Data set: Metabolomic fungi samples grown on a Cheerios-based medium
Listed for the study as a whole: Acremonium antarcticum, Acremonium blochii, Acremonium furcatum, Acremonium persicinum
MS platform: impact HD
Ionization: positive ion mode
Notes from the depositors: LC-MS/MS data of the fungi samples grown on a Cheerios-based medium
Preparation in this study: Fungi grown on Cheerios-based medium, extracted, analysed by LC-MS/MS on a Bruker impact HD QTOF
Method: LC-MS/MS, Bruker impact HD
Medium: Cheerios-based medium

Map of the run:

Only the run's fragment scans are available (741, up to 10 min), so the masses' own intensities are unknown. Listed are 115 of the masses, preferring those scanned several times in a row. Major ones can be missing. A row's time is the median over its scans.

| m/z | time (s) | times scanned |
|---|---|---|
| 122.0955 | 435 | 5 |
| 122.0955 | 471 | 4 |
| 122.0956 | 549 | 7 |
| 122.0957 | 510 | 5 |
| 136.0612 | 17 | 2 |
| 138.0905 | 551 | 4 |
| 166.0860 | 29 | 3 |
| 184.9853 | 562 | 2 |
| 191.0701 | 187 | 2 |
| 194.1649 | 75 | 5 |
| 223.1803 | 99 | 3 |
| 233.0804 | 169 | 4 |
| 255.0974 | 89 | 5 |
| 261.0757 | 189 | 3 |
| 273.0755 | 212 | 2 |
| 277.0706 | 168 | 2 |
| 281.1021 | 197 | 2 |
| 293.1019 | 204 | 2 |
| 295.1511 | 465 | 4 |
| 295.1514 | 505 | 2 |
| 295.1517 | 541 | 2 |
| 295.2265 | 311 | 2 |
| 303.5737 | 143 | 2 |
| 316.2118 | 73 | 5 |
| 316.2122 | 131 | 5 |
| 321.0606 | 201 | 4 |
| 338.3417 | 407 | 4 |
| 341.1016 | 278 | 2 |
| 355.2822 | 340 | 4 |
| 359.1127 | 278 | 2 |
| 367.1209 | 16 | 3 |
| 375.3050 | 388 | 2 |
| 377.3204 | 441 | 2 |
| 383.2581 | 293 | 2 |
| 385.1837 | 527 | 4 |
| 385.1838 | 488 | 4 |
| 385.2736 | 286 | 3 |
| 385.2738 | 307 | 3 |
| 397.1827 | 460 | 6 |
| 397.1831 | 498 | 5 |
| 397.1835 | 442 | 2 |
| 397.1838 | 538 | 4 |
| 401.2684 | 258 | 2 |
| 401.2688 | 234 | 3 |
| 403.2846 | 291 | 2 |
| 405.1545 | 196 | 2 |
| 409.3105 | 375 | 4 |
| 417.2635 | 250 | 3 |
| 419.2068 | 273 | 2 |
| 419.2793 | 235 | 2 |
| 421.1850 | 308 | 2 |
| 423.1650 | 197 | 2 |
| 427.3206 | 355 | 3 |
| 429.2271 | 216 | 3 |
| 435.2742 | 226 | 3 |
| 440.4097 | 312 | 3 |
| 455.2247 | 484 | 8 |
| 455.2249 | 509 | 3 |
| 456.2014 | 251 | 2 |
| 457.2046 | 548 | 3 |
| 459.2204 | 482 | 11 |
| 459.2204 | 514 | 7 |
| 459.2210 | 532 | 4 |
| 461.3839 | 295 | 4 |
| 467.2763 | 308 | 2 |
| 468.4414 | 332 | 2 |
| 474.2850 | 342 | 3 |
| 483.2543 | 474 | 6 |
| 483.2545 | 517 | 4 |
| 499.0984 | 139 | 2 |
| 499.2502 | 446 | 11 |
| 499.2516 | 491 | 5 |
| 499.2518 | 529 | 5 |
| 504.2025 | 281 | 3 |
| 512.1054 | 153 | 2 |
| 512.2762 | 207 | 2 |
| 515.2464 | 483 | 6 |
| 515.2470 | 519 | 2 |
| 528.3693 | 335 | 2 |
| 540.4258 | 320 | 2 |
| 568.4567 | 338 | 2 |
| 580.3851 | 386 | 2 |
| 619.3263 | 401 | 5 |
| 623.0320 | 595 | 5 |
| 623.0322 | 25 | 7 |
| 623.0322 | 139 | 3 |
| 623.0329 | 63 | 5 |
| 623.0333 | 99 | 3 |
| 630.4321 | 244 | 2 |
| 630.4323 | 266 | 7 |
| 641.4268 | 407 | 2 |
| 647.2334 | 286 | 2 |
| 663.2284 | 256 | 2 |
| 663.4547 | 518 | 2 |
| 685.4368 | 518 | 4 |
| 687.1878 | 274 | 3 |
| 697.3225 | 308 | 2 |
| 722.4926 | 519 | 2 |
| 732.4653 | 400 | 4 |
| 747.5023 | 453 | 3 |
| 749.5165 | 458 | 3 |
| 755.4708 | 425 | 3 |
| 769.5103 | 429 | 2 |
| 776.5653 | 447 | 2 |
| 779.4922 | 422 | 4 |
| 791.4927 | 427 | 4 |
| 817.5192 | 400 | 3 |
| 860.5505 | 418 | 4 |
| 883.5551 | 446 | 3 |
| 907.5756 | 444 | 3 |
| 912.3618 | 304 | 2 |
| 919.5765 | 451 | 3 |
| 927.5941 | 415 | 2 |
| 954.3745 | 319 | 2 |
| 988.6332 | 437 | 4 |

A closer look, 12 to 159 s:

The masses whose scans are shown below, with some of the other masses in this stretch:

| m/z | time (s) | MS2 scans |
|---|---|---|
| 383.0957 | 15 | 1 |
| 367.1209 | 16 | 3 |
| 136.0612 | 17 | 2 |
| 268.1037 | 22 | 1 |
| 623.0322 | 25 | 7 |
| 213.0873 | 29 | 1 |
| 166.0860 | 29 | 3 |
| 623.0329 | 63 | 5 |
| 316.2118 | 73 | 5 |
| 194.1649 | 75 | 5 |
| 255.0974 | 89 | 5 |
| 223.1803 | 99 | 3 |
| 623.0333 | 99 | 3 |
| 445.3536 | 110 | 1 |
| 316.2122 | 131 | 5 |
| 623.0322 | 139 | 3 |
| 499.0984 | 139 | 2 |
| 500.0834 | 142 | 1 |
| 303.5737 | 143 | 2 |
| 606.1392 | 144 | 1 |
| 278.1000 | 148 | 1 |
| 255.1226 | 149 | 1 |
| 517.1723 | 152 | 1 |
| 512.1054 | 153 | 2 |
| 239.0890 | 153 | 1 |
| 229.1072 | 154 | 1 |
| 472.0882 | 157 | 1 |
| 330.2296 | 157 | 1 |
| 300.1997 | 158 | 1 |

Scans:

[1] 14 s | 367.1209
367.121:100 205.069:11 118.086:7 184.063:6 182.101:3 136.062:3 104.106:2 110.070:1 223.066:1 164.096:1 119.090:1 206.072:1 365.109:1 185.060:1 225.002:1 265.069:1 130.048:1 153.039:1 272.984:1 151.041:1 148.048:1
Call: The ion at 184.063 would be the monomer if this is a proton-bound dimer. Losses from the precursor: C6H10O5 to 205.069. Low-mass fragments fit 118.086 C5H12NO2+, 110.070 C5H8N3+, 104.106 C5H14NO+. No formula scored well. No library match.

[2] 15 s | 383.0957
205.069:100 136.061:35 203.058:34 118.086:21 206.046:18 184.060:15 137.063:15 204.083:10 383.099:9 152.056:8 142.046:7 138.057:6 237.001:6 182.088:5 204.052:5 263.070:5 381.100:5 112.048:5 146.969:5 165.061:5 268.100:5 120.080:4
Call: Low-mass fragments fit 136.061 C5H6N5+, 118.086 C5H12NO2+. No formula scored well. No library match.

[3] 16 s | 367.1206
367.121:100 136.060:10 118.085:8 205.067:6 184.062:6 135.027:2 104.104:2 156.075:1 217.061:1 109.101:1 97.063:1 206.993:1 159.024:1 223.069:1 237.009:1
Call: The ion at 184.062 would be the monomer if this is a proton-bound dimer. Losses from the precursor: C6H10O5 to 205.067. Low-mass fragments fit 109.101 C8H13+. No formula scored well. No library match.

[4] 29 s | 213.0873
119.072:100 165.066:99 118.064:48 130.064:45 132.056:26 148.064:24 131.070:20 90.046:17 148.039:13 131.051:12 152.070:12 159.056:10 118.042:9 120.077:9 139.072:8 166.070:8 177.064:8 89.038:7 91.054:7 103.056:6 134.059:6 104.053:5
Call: C9H12N2O4, [M+H]+: NC(CO)C(O)c1ccc([N+](=O)[O-])cc1 or an isomer (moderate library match).
Annotated peaks:
- 165.066: C8H9N2O2+ (loss of CH4O2)
- 148.039: C8H6NO2+
- 119.072: C8H9N+•
- 118.064: C8H8N+ (loss of CH5NO4)

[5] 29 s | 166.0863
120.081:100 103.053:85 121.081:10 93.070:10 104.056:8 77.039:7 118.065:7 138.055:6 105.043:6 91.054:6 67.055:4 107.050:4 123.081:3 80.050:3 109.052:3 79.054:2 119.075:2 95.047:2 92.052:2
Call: Phenylalanine, C9H11NO2, [M+H]+, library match (level 2). SMILES NC(Cc1ccccc1)C(=O)O.
Annotated peaks:
- 120.081: C8H10N+ phenylalanine immonium
- 118.065: C8H8N+ (loss of CH4O2)
- 103.053: C8H7+ (loss of CH5NO2)
- 93.070: C7H9+ (loss of C2H3NO2)
- 91.054: C7H7+ benzyl/tropylium
- 79.054: C6H7+ (loss of C3H5NO2)

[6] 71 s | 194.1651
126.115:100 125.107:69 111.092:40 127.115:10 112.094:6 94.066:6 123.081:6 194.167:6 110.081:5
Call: Tentative composition C11H20N3+. The call may need more than this one scan. Estimated probability 0.83.
Annotated peaks:
- 125.107: C7H13N2+ (loss of C4H7N)
- 111.092: C6H11N2+ (loss of C5H9N)

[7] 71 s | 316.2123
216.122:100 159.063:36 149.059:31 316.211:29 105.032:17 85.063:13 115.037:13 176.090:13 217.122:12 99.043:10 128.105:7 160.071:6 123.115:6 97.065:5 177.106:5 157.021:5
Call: [M+H]+ of C16H29NO5; best candidate, uncertain: COC(=O)CCC(=O)OCCN1C(C)(C)CC(O)CC1(C)C. A better scan would help confirm this. Estimated probability 0.65.
Annotated peaks:
- 316.211: C16H30NO5+ (precursor)
- 217.122: C14H17O2+
- 216.122: C10H18NO4+ (loss of C6H12O)
- 149.059: C9H9O2+
- 105.032: C7H5O+
- 99.043: C5H7O2+
- 97.065: C6H9O+
Candidates for C16H29NO5 [M+H]+, with the chance of each:
- COC(=O)CCC(=O)OCCN1C(C)(C)CC(O)CC1(C)C, p=65%
- C=C(CC(=O)OC)OOCCN1C(C)(C)CC(O)CC1(C)C, p=3%
- something else, p=32%

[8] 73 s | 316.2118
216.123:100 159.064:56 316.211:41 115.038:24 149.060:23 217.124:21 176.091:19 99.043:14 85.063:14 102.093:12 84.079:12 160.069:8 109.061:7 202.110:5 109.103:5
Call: [M+H]+ of C16H29NO5; best candidate, uncertain: COC(=O)CCC(=O)OCCN1C(C)(C)CC(O)CC1(C)C. Estimated probability 0.52.
Annotated peaks:
- 316.211: C16H30NO5+ (precursor)
- 216.123: C10H18NO4+ (loss of C6H12O)
- 176.091: C7H14NO4+ (loss of C9H16O)
- 159.064: C7H11O4+ (loss of C9H19NO)
- 115.038: C5H7O3+
- 99.043: C5H7O2+
Candidates for C16H29NO5 [M+H]+, with the chance of each:
- COC(=O)CCC(=O)OCCN1C(C)(C)CC(O)CC1(C)C, p=52%
- C=C(CC(=O)OC)OOCCN1C(C)(C)CC(O)CC1(C)C, p=6%
- COC(=O)CCC(=O)OCCN1C(C)(C)CCC(O)C1(C)C, p=3%
- something else, p=39%

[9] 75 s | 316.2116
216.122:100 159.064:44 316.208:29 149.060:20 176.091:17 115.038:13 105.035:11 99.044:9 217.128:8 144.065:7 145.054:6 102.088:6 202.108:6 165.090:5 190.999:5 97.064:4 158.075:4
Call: Tentatively COC(=O)CCC(=O)OCCN1C(C)(C)CC(O)CC1(C)C or a related isomer (C16H29NO5, [M+H]+). Estimated probability 0.52.
Annotated peaks:
- 316.208: C16H30NO5+ (precursor)
- 216.122: C10H18NO4+ (loss of C6H12O)
- 176.091: C7H14NO4+ (loss of C9H16O)
- 165.090: C10H13O2+
- 159.064: C7H11O4+ (loss of C9H19NO)
- 149.060: C9H9O2+
- 144.065: C6H10NO3+ (loss of C10H20O2)
- 115.038: C5H7O3+
- 99.044: C5H7O2+
- 97.064: C6H9O+
Candidates for C16H29NO5 [M+H]+, with the chance of each:
- COC(=O)CCC(=O)OCCN1C(C)(C)CC(O)CC1(C)C, p=41%
- C=C(CC(=O)OC)OOCCN1C(C)(C)CC(O)CC1(C)C, p=7%
- COC(=O)CCC(=O)OCCN1C(C)(C)CCC(O)C1(C)C, p=5%
- something else, p=47%

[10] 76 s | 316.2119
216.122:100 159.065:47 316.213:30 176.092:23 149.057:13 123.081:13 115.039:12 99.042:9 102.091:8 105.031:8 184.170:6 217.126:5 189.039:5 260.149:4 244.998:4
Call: [M+H]+ of C16H29NO5; best candidate, uncertain: COC(=O)CCC(=O)OCCN1C(C)(C)CC(O)CC1(C)C. Estimated probability 0.53.
Annotated peaks:
- 316.213: C16H30NO5+ (precursor)
- 260.149: C12H22NO5+ (loss of C4H8)
- 216.122: C10H18NO4+ (loss of C6H12O)
- 184.170: C11H22NO+ (loss of C5H8O4)
- 176.092: C7H14NO4+ (loss of C9H16O)
- 159.065: C7H11O4+ (loss of C9H19NO)
- 115.039: C5H7O3+
- 102.091: C5H12NO+
Candidates for C16H29NO5 [M+H]+, with the chance of each:
- COC(=O)CCC(=O)OCCN1C(C)(C)CC(O)CC1(C)C, p=53%
- C=C(CC(=O)OC)OOCCN1C(C)(C)CC(O)CC1(C)C, p=6%
- COC(=O)CCC(=O)OCCN1C(C)(C)CCC(O)C1(C)C, p=3%
- something else, p=38%

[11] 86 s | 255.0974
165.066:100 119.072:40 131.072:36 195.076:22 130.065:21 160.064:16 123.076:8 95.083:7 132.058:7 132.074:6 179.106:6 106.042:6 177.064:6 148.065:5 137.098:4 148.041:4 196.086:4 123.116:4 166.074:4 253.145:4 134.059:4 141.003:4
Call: Losses from the precursor: C2H4O2 to 195.076. No formula scored well. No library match.

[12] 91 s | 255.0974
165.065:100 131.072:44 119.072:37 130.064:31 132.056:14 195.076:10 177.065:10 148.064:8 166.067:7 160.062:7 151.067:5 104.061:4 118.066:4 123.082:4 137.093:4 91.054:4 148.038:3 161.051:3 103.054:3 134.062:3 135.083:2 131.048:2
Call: The ion is C11H15N2O5+. Estimated probability 1.00.
Annotated peaks:
- 195.076: C9H11N2O3+ (loss of C2H4O2)
- 177.065: C9H9N2O2+ (loss of C2H6O3)
- 165.065: C8H9N2O2+ (loss of C3H6O3)
- 132.056: C9H8O+•
- 131.072: C9H9N+•
- 130.064: C9H8N+ (loss of C2H7NO5)
- 119.072: C8H9N+•

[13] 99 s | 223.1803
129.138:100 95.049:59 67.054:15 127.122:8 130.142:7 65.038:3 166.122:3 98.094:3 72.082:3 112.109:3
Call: Ion C13H23N2O+, likely [M+H]+ of C13H22N2O; structure open. Estimated probability 0.97.
Annotated peaks:
- 129.138: C7H17N2+ (loss of C6H6O)
- 127.122: C7H15N2+ (loss of C6H8O)
- 95.049: C6H7O+ (loss of C7H16N2)
- 67.054: C5H7+ (loss of C8H16N2O)
Candidates for C13H22N2O [M+H]+, with the chance of each:
- Nigragillin, CC=CC=CC(=O)N1CC(C)N(C)CC1C, p=28%
- 1-(2,4,6-trimethylpiperazin-1-yl)hexa-2,4-dien-1-one, CC=CC=CC(=O)N1C(C)CN(C)CC1C, p=10%
- something else, p=62%

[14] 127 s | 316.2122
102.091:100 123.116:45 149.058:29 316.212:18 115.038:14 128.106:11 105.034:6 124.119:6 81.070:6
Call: Ion C16H30NO5+, likely [M+H]+ of C16H29NO5; structure open. Estimated probability 0.89.
Annotated peaks:
- 316.212: C16H30NO5+ (precursor)
- 149.058: C9H9O2+
- 128.106: C7H14NO+ (loss of C9H16O4)
- 123.116: C9H15+ (loss of C7H15NO5)
- 115.038: C5H7O3+
- 105.034: C7H5O+
- 102.091: C5H12NO+
- 81.070: C6H9+
Candidates for C16H29NO5 [M+H]+, with the chance of each:
- COC(=O)CCC(=O)OCCN1C(C)(C)CC(O)CC1(C)C, p=21%
- COC(=O)CCC(=O)OC1CC(C)(C)N(CCO)C(C)(C)C1 (in silico), p=6%
- something else, p=73%

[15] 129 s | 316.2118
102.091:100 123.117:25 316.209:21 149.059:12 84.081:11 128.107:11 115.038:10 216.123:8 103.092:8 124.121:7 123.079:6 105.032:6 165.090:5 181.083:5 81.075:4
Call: Ion C16H30NO5+, likely [M+H]+ of C16H29NO5; structure open. Estimated probability 0.89. Likely class: Fatty Acyls.
Annotated peaks:
- 316.209: C16H30NO5+ (precursor)
- 216.123: C10H18NO4+ (loss of C6H12O)
- 165.090: C10H13O2+
- 149.059: C9H9O2+
- 128.107: C7H14NO+ (loss of C9H16O4)
- 123.117: C9H15+ (loss of C7H15NO5)
- 115.038: C5H7O3+
- 102.091: C5H12NO+
- 84.081: C5H10N+
Candidates for C16H29NO5 [M+H]+, with the chance of each:
- COC(=O)CCC(=O)OCCN1C(C)(C)CC(O)CC1(C)C, p=11%
- CC1(C)CC(OC(=O)CCCC(=O)O)CC(C)(C)N1CCO (in silico), p=3%
- COC(=O)CCC(=O)OC1CC(C)(C)N(CCO)C(C)(C)C1 (in silico), p=3%
- something else, p=83%

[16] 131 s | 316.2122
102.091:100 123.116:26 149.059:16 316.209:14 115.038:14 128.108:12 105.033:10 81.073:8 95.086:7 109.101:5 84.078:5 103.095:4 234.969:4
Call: Ion C16H30NO5+, likely [M+H]+ of C16H29NO5; structure open. Estimated probability 0.89.
Annotated peaks:
- 316.209: C16H30NO5+ (precursor)
- 149.059: C9H9O2+
- 123.116: C9H15+ (loss of C7H15NO5)
- 115.038: C5H7O3+
- 109.101: C8H13+
- 105.033: C7H5O+
- 102.091: C5H12NO+
- 95.086: C7H11+
Candidates for C16H29NO5 [M+H]+, with the chance of each:
- COC(=O)CCC(=O)OCCN1C(C)(C)CC(O)CC1(C)C, p=11%
- CC1(C)CC(OC(=O)CCCC(=O)O)CC(C)(C)N1CCO (in silico), p=3%
- COC(=O)CCC(=O)OC1CC(C)(C)N(CCO)C(C)(C)C1 (in silico), p=3%
- something else, p=83%

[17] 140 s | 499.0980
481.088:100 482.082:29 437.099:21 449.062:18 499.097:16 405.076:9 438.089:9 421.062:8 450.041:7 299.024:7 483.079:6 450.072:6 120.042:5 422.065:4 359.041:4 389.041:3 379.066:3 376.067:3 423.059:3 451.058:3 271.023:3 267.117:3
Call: Formula candidates: C21H19ClF3N4O5+, score 0.13. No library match.

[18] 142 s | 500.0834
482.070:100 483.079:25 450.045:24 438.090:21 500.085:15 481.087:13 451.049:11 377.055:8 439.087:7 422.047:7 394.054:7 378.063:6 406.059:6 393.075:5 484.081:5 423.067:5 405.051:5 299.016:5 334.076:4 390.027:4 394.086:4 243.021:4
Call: Losses from the precursor: H2O to 482.070. Formula candidates: C20H18F3N3O7P+, score 0.09. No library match.

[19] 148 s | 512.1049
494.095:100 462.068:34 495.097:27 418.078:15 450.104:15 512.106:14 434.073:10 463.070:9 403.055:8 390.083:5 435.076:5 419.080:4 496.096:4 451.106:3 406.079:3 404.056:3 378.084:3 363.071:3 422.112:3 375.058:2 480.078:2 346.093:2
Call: Formula candidates: C18H26NO14S+, score 0.11. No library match.

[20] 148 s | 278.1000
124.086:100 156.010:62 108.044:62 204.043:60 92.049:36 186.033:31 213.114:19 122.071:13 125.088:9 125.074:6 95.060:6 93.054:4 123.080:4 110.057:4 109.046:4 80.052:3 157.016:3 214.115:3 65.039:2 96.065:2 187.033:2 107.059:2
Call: Ion C12H17NNaO5+, likely [M+Na]+ of C12H17NO5; structure open. Another ion of the same compound would help confirm this. Estimated probability 0.79.
Annotated peaks:
- 123.080: C8H11O+ (loss of C4H6NNaO4)
- 122.071: C8H10O+•
- 110.057: C4H9NNaO+ (loss of C8H8O4)
- 108.044: C6H6NO+ (loss of C6H11NaO4)
- 92.049: C6H6N+ (loss of C6H11NaO5)

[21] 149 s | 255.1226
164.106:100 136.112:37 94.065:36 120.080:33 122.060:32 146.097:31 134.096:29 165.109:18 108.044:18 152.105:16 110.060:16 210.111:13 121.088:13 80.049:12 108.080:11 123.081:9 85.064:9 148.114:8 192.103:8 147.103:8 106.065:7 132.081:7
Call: Low-mass fragments fit 164.106 C10H14NO+, 136.112 C9H14N+, 134.096 C9H12N+, 122.060 C7H8NO+, 120.080 C8H10N+, 108.080 C7H10N+, 108.044 C6H6NO+, 106.065 C7H8N+, 94.065 C6H8N+, 85.064 C5H9O+, 80.049 C5H6N+. No formula scored well. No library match.

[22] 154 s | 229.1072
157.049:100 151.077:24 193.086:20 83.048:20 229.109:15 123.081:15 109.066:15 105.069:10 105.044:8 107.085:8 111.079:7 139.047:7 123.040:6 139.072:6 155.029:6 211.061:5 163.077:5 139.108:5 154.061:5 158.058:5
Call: Ion C11H17O5+, likely [M+H]+ of C11H16O5; structure open. A better scan would help confirm this. Estimated probability 0.92.
Annotated peaks:
- 229.109: C11H17O5+ (precursor)
- 157.049: C7H9O4+ (loss of C4H8O)
- 123.081: C8H11O+ (loss of C3H6O4)
- 107.085: C8H11+ (loss of C3H6O5)
- 105.069: C8H9+ (loss of C3H8O5)
- 83.048: C5H7O+ (loss of C6H10O4)
Candidates for C11H16O5 [M+H]+, with the chance of each:
- CCC(C)(O)c1oc(=O)cc(OC)c1CO (in silico), p=13%
- something else, p=87%

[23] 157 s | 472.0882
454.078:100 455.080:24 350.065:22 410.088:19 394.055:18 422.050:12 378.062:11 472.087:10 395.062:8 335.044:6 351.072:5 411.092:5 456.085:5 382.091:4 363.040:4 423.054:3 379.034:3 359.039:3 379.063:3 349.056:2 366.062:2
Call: Reads as iron adduct ion (FeC18H26NO10+). Estimated probability 0.68.

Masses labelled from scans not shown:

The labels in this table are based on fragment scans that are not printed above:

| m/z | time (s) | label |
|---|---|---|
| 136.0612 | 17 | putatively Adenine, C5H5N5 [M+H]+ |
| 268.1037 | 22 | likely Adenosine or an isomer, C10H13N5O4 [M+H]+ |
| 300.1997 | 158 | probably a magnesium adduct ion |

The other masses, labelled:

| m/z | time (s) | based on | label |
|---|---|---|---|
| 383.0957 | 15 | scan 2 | unknown |
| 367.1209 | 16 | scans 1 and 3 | unknown |
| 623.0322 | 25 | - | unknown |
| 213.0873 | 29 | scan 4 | tentatively NC(CO)C(O)c1ccc([N+](=O)[O-])cc1 or an isomer, C9H12N2O4 [M+H]+ |
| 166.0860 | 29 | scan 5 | putatively Phenylalanine, C9H11NO2 [M+H]+ |
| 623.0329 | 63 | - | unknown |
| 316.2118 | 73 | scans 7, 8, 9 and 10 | tentatively COC(=O)CCC(=O)OCCN1C(C)(C)CC(O)CC1(C)C, C16H29NO5 [M+H]+, usually a lab contaminant |
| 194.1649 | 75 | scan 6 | tentatively C11H20N3+ |
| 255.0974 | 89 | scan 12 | C11H15N2O5+ |
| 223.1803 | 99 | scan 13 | probably C13H22N2O [M+H]+ |
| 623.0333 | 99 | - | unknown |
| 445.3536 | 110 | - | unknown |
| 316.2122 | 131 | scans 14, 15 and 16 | probably C16H29NO5 [M+H]+ |
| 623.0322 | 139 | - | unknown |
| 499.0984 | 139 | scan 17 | unknown |
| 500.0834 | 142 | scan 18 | unknown |
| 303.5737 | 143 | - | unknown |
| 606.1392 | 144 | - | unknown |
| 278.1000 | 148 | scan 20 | probably C12H17NO5 [M+Na]+ |
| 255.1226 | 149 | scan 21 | unknown |
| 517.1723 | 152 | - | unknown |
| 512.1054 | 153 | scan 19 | unknown |
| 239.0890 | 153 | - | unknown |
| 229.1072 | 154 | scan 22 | probably C11H16O5 [M+H]+ |
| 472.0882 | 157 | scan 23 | probably an iron adduct ion |
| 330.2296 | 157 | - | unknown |